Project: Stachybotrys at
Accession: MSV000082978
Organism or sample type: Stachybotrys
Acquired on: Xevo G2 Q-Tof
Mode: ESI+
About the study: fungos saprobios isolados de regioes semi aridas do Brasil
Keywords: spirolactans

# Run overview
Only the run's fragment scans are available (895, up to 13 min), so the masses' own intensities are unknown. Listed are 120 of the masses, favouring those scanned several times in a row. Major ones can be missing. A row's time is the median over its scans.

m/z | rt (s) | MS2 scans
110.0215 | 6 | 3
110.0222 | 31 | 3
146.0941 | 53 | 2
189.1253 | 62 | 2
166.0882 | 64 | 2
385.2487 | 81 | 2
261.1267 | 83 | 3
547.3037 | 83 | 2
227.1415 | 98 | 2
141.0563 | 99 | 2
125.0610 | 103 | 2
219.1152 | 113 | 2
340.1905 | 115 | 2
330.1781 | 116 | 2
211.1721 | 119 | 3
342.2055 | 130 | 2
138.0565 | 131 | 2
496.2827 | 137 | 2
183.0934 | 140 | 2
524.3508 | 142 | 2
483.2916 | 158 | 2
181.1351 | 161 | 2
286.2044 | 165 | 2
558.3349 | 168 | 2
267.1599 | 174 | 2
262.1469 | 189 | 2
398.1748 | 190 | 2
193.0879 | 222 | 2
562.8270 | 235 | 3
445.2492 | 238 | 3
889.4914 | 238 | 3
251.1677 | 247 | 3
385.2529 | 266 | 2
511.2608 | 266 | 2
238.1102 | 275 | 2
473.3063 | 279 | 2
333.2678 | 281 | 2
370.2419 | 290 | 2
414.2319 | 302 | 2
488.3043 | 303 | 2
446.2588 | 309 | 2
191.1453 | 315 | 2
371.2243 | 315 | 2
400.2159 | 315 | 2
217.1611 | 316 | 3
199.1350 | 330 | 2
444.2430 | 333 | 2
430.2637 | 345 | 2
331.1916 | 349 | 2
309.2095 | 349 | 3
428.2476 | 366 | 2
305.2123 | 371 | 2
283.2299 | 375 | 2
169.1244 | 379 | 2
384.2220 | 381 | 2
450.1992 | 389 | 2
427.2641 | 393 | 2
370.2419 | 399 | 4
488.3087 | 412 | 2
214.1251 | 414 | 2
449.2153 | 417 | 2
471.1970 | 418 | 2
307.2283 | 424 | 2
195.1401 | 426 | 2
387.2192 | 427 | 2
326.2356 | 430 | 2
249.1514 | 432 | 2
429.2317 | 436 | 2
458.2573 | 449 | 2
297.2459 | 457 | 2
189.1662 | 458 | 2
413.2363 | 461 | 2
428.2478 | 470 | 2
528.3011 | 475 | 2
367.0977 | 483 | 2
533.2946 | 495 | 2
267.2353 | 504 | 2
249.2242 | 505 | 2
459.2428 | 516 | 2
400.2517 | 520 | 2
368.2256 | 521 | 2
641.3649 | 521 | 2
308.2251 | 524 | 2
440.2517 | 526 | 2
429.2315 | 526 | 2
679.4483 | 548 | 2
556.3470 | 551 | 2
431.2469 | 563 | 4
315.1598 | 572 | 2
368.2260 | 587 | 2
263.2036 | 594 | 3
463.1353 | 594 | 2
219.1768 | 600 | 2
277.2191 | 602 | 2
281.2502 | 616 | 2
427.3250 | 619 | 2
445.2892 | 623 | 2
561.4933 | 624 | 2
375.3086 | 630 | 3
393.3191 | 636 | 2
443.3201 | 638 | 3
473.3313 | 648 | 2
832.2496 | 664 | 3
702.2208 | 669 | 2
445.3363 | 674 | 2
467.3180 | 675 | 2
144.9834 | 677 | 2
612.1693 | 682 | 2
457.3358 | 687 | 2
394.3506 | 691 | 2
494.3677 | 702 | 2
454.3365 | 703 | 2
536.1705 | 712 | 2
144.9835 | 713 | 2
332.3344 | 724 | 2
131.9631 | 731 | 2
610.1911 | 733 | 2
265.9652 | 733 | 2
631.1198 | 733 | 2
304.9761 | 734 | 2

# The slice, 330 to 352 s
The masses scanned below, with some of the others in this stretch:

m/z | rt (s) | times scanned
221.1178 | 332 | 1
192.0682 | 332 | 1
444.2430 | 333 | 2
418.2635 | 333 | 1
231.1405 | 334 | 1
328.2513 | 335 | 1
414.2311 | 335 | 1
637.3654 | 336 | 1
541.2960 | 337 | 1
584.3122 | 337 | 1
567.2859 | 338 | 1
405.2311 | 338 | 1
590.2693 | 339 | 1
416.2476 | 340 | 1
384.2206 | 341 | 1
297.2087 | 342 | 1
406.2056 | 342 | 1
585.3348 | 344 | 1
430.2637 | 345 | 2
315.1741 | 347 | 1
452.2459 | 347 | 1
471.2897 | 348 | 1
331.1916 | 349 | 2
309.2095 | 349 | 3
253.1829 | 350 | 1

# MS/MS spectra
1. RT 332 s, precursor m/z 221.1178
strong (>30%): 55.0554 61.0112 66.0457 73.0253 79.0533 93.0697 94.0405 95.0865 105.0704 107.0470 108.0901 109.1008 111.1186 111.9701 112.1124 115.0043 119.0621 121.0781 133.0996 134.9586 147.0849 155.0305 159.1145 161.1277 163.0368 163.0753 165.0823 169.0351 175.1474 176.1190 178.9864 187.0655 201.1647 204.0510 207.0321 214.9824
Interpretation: Ion formula C11H18NaO3+; adduct and structure open. Another ion of the same compound would help confirm this. Some main peaks are unassigned, so the spectrum may be mixed.

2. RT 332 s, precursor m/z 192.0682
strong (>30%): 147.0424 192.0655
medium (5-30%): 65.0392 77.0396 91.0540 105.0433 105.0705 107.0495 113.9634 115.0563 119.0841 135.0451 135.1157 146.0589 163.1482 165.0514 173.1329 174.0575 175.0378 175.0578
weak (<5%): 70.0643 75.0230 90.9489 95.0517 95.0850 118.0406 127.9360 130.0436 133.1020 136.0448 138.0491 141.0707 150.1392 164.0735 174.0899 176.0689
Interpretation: By mass alone: 141.0707 C11H9+, 95.0850 C7H11+, 70.0643 C4H8N+.

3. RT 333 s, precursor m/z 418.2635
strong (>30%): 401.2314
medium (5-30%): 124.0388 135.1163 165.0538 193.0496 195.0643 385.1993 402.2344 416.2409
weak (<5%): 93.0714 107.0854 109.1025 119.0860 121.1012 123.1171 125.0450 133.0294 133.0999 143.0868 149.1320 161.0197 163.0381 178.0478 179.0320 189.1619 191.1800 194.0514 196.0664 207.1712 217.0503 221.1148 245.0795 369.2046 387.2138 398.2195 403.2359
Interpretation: Ion formula probably C24H36NO5+. Estimated probability 0.87.
Fragment ions: 401.2314: C24H33O5+ (NH3 lost) | 387.2138: C23H31O5+ (CH5N lost) | 195.0643: C10H11O4+ | 193.0496: C10H9O4+ | 165.0538: C9H9O3+ | 135.1163: C10H15+ | 124.0388: C6H6NO2+

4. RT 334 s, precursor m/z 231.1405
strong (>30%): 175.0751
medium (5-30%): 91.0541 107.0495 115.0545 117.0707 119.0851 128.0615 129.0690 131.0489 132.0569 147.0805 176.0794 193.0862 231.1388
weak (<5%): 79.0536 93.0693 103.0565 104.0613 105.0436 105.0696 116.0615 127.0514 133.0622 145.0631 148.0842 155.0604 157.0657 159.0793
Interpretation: Ion formula C15H19O2+; adduct and structure open. Estimated probability 1.00.
Fragment ions: 231.1388: C15H19O2+ (precursor) | 175.0751: C11H11O2+ (C4H8 lost) | 147.0805: C10H11O+ (C5H8O lost) | 132.0569: C9H8O+• | 131.0489: C9H7O+ | 129.0690: C10H9+ | 119.0851: C9H11+ | 117.0707: C9H9+ | 115.0545: C9H7+ | 107.0495: C7H7O+ | 91.0541: C7H7+

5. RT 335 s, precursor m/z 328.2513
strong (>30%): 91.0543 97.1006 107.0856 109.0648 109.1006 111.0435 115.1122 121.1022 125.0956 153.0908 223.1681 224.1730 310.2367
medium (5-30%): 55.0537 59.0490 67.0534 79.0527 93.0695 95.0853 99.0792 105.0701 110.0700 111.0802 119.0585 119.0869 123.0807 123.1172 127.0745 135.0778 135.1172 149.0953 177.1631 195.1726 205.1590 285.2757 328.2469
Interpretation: Ion formula C18H34NO4+; adduct and structure open. Estimated probability 0.99.
Fragment ions: 328.2469: C18H34NO4+ (precursor) | 310.2367: C18H32NO3+ (H2O lost) | 223.1681: C14H23O2+ | 195.1726: C13H23O+ | 177.1631: C13H21+ | 153.0908: C9H13O2+ | 149.0953: C10H13O+ | 135.1172: C10H15+ | 127.0745: C7H11O2+ | 125.0956: C8H13O+ | 123.1172: C9H15+ | 123.0807: C8H11O+ | 115.1122: C7H15O+ | 111.0802: C7H11O+ | 111.0435: C6H7O2+ | 109.1006: C8H13+ | 109.0648: C7H9O+ | 107.0856: C8H11+ | 105.0701: C8H9+ | 99.0792: C6H11O+ | 97.1006: C7H13+ | 95.0853: C7H11+ | 93.0695: C7H9+ | 91.0543: C7H7+ | 67.0534: C5H7+ | 59.0490: C3H7O+ | 55.0537: C4H7+

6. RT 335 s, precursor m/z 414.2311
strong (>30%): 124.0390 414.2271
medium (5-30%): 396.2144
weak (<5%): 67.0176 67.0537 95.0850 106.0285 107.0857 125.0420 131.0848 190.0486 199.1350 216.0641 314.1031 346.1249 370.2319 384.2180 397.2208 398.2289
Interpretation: Ion formula probably C24H32NO5+. Estimated probability 0.64.
Fragment ions: 414.2271: C24H32NO5+ (precursor) | 396.2144: C24H30NO4+ (H2O lost) | 124.0390: C6H6NO2+ | 67.0176: C4H3O+

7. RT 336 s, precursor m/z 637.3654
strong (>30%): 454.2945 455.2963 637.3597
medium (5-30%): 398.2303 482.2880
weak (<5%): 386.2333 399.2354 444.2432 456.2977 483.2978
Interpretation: Ion formula probably C35H49N4O7+. Estimated probability 0.75.
Fragment ions: 637.3597: C35H49N4O7+ (precursor) | 454.2945: C28H40NO4+

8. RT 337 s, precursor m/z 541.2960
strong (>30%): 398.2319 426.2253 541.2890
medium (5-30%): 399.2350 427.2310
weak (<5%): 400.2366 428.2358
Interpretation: Likely formula C30H40N2O7 ([M+H]+, ion C30H41N2O7+). Estimated probability 0.97. Likely class: Carboxylic acids and derivatives.
Chance of each structure for C30H40N2O7 [M+H]+: 0.10 CC1CCC2C(C)(C)C(O)CCC2(C)C12Cc1c(O)cc3c(c1O2)CN(CC(=O)N1CCCC1C(=O)O)C3=O (in silico) | 0.04 CC(C)=CCCC(C)=CCCC1(C)Oc2c(c(O)cc3c2CN(CC(=O)N2CCCC2C(=O)O)C3=O)CC1O (in silico) | 0.86 not listed
Fragment ions: 541.2890: C30H41N2O7+ (precursor) | 426.2253: C25H32NO5+ | 398.2319: C24H32NO4+

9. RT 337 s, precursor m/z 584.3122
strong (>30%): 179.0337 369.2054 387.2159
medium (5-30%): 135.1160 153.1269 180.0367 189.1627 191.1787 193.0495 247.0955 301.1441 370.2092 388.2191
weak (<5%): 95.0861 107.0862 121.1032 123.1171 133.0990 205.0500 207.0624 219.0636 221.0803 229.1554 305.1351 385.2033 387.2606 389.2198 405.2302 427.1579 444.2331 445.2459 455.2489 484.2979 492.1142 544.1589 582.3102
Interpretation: Ion formula C29H46NO11+; adduct and structure open. Another ion of the same compound would help confirm this. Estimated probability 0.92.
Fragment ions: 387.2159: C23H31O5+ | 301.1441: C18H21O4+ | 247.0955: C14H15O4+ | 219.0636: C12H11O4+ | 193.0495: C10H9O4+ | 191.1787: C14H23+ | 189.1627: C14H21+ | 179.0337: C9H7O4+ | 153.1269: C10H17O+ | 135.1160: C10H15+ | 107.0862: C8H11+

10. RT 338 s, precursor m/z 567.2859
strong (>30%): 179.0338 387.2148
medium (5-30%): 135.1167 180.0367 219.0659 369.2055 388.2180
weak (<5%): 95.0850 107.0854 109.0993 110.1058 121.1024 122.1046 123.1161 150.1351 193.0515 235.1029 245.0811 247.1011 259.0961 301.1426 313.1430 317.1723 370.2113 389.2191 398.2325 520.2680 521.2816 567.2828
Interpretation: Likely formula C29H42O11 ([M+H]+, ion C29H43O11+). Estimated probability 0.92.
Fragment ions: 567.2828: C29H43O11+ (precursor) | 387.2148: C23H31O5+ | 369.2055: C23H29O4+ | 219.0659: C12H11O4+ | 179.0338: C9H7O4+ | 135.1167: C10H15+

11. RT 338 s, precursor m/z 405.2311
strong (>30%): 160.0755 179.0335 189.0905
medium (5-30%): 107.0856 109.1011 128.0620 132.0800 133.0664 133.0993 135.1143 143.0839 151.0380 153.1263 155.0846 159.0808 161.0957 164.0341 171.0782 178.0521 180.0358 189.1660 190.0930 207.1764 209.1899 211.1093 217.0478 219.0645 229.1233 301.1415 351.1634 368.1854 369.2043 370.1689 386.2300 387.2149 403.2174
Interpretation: Likely formula C23H32O6 ([M+H]+, ion C23H33O6+). Estimated probability 0.71.
Chance of each structure for C23H32O6 [M+H]+: 0.18 Memnoconol, CC(=CCc1c(O)cc2c(c1O)COC2=O)CCC=C(C)CCC(O)C(C)(C)O | 0.82 not listed
Fragment ions: 387.2149: C23H31O5+ (H2O lost) | 369.2043: C23H29O4+ (2 H2O lost) | 301.1415: C18H21O4+ | 229.1233: C15H17O2+ | 219.0645: C12H11O4+ | 217.0478: C12H9O4+ | 209.1899: C14H25O+ | 189.0905: C12H13O2+ | 179.0335: C9H7O4+ | 161.0957: C11H13O+ | 159.0808: C11H11O+ | 155.0846: C12H11+ | 153.1263: C10H17O+ | 151.0380: C8H7O3+ | 109.1011: C8H13+ | 107.0856: C8H11+

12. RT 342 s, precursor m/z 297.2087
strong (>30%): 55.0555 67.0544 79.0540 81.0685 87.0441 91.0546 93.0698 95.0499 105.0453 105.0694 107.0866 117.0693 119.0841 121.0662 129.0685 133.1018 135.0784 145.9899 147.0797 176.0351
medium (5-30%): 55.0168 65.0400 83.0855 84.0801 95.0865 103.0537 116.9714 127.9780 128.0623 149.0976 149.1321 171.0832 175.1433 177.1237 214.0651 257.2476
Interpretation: By mass alone: 149.1321 C11H17+, 133.1018 C10H13+, 105.0694 C8H9+, 95.0499 C6H7O+, 93.0698 C7H9+, 91.0546 C7H7+, 87.0441 C4H7O2+, 84.0801 C5H10N+, 83.0855 C6H11+, 79.0540 C6H7+, 67.0544 C5H7+, 55.0168 C3H3O+. Possible markers: 91.0546 (benzyl or tropylium), 84.0801 (lysine or pipecolate immonium).

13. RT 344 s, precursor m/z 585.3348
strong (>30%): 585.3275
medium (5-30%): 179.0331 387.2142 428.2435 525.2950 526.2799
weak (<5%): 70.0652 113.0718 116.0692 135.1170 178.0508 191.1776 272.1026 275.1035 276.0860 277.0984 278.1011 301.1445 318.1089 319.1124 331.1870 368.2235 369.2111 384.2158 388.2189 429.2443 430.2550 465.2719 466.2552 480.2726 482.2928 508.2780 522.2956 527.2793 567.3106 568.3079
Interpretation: By mass alone: 135.1170 C10H15+, 70.0652 C4H8N+. Possible markers: 70.0652 (proline immonium).

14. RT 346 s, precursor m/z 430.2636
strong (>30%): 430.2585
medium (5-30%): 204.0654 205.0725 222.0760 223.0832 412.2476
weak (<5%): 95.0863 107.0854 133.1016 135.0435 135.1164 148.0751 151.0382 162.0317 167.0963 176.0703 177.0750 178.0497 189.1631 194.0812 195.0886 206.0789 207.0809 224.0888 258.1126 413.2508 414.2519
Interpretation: Likely Stachybotramide, CC1CCC2C(C)(C)C(O)CCC2(C)C12Cc1c(O)cc3c(c1O2)CN(CCO)C3=O or a close isomer (C25H35NO5, [M+H]+). Estimated probability 0.86. Likely class: Isoindoles and derivatives.
Chance of each structure for C25H35NO5 [M+H]+: 0.24 Stachybotramide, CC1CCC2C(C)(C)C(O)CCC2(C)C12Cc1c(O)cc3c(c1O2)CN(CCO)C3=O | 0.08 Stachybotrin, CC1CCC2C(C)(C)C(O)CCC2(C)C12Cc1c(O)cc(C3=NCCO3)c(CO)c1O2 | 0.05 Chartarlactam H, CC1CCC2C(C)(C)C(O)CCC2(C)C12Cc1c(O)cc3c(c1O2)C(=O)N(CCO)C3 | 0.05 Spirodihydrobenzofuranlactam II, CC1CCC2C(C)(C)C(O)CCC2(C)C12Cc1c(cc3c(c1O)CN(CCO)C3=O)O2 | 0.58 not listed
Fragment ions: 430.2585: C25H36NO5+ (precursor) | 412.2476: C25H34NO4+ (H2O lost) | 223.0832: C11H13NO4+• | 222.0760: C11H12NO4+ | 205.0725: C11H11NO3+• | 204.0654: C11H10NO3+ | 194.0812: C10H12NO3+ | 189.1631: C14H21+ | 176.0703: C10H10NO2+ | 148.0751: C9H10NO+ | 135.1164: C10H15+

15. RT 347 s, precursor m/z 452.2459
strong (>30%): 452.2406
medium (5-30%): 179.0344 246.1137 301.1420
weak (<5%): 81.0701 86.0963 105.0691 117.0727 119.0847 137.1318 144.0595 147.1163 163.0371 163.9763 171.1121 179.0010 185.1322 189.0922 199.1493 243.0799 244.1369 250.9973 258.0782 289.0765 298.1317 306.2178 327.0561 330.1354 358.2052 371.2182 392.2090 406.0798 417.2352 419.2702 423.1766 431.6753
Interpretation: Comes out with scan 14, and the two masses fit one molecule, C25H35NO5, as [M+H]+ there and [M+Na]+ here. That would make the ion C25H35NNaO5+.

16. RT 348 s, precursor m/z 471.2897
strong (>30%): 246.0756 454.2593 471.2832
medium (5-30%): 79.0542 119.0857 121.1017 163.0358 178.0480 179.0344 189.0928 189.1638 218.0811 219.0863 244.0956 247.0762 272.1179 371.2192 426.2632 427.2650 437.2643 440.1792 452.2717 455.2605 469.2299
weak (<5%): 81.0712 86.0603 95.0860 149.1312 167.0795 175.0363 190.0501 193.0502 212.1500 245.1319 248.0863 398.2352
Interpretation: Ion formula probably C27H39N2O5+. Estimated probability 0.63.
Fragment ions: 471.2832: C27H39N2O5+ (precursor) | 454.2593: C27H36NO5+ (NH3 lost) | 426.2632: C26H36NO4+ (CH3NO lost) | 371.2192: C23H31O4+ | 246.0756: C13H12NO4+ | 245.1319: C19H17+ | 244.0956: C14H14NO3+ | 218.0811: C12H12NO3+ | 193.0502: C10H9O4+ | 190.0501: C10H8NO3+ | 189.1638: C14H21+ | 179.0344: C9H7O4+ | 149.1312: C11H17+ | 121.1017: C9H13+ | 119.0857: C9H11+ | 95.0860: C7H11+ | 86.0603: C4H8NO+ | 79.0542: C6H7+

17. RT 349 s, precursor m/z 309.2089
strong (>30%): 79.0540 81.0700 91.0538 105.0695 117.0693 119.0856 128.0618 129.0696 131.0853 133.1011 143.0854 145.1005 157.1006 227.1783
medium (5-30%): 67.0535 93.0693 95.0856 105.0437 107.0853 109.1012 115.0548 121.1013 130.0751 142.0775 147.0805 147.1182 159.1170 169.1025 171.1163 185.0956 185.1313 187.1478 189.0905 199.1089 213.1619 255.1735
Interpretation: Ion formula probably C18H29O4+. Estimated probability 0.63.
Fragment ions: 255.1735: C18H23O+ (3 H2O lost) | 227.1783: C17H23+ | 213.1619: C16H21+ | 187.1478: C14H19+ | 159.1170: C12H15+ | 157.1006: C12H13+ | 147.0805: C10H11O+ | 145.1005: C11H13+ | 143.0854: C11H11+ | 142.0775: C11H10+• | 133.1011: C10H13+ | 131.0853: C10H11+ | 129.0696: C10H9+ | 128.0618: C10H8+• | 121.1013: C9H13+ | 119.0856: C9H11+ | 117.0693: C9H9+ | 115.0548: C9H7+ | 109.1012: C8H13+ | 107.0853: C8H11+ | 105.0695: C8H9+ | 95.0856: C7H11+ | 93.0693: C7H9+ | 91.0538: C7H7+ | 81.0700: C6H9+ | 79.0540: C6H7+ | 67.0535: C5H7+

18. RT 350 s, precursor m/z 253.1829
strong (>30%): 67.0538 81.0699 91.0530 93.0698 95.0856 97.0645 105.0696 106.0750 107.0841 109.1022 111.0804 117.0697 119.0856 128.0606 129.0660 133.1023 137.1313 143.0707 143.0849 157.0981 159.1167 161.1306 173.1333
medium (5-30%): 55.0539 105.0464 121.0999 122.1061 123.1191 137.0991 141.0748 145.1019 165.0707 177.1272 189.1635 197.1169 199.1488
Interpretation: Likely formula C15H24O3 ([M+H]+, ion C15H25O3+). Estimated probability 0.87.
Fragment ions: 199.1488: C15H19+ (3 H2O lost) | 197.1169: C11H17O3+ (C4H8 lost) | 189.1635: C14H21+ (CH2O2 + H2O lost) | 177.1272: C12H17O+ (C3H8O2 lost) | 173.1333: C13H17+ | 159.1167: C12H15+ | 143.0707: C7H11O3+ | 137.1313: C10H17+ | 121.0999: C9H13+ | 119.0856: C9H11+ | 117.0697: C9H9+ | 111.0804: C7H11O+ | 105.0696: C8H9+ | 97.0645: C6H9O+ | 95.0856: C7H11+ | 93.0698: C7H9+ | 91.0530: C7H7+ | 81.0699: C6H9+ | 67.0538: C5H7+ | 55.0539: C4H7+

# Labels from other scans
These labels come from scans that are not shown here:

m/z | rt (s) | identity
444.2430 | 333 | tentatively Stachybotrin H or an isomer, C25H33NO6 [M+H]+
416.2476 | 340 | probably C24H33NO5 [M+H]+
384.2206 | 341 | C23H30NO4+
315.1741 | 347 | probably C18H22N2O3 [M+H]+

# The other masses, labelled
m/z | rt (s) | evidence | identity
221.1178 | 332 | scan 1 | probably C11H18NaO3+ (the spectrum may be mixed)
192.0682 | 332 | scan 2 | unassigned
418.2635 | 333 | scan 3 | tentatively C24H36NO5+
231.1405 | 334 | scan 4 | C15H19O2+
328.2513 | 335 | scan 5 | C18H34NO4+
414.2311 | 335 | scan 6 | tentatively C24H32NO5+
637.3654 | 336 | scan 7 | tentatively C35H49N4O7+
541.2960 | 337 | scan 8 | probably C30H40N2O7 [M+H]+
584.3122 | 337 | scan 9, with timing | probably [M+NH4]+ of the molecule that gives 567.2859 (C29H42O11)
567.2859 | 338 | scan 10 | probably C29H42O11 [M+H]+
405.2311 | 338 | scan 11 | probably C23H32O6 [M+H]+
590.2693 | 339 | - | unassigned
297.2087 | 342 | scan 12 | unassigned
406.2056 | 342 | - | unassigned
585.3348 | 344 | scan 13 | unassigned
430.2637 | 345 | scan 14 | likely Stachybotramide or an isomer, C25H35NO5 [M+H]+
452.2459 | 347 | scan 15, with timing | probably [M+Na]+ of the molecule that gives 430.2637 (likely Stachybotramide or an isomer)
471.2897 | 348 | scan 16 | tentatively C27H39N2O5+
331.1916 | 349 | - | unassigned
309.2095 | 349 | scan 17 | tentatively C18H29O4+
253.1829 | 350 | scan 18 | probably C15H24O3 [M+H]+

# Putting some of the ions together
- At 338 s, 2 masses probably come from one molecule, C29H42O11: 567.2859 [M+H]+ and 584.3122 [M+NH4]+.
- At 345 s, 2 masses probably come from one molecule, likely Stachybotramide or an isomer (C25H35NO5): 430.2637 [M+H]+ and 452.2459 [M+Na]+.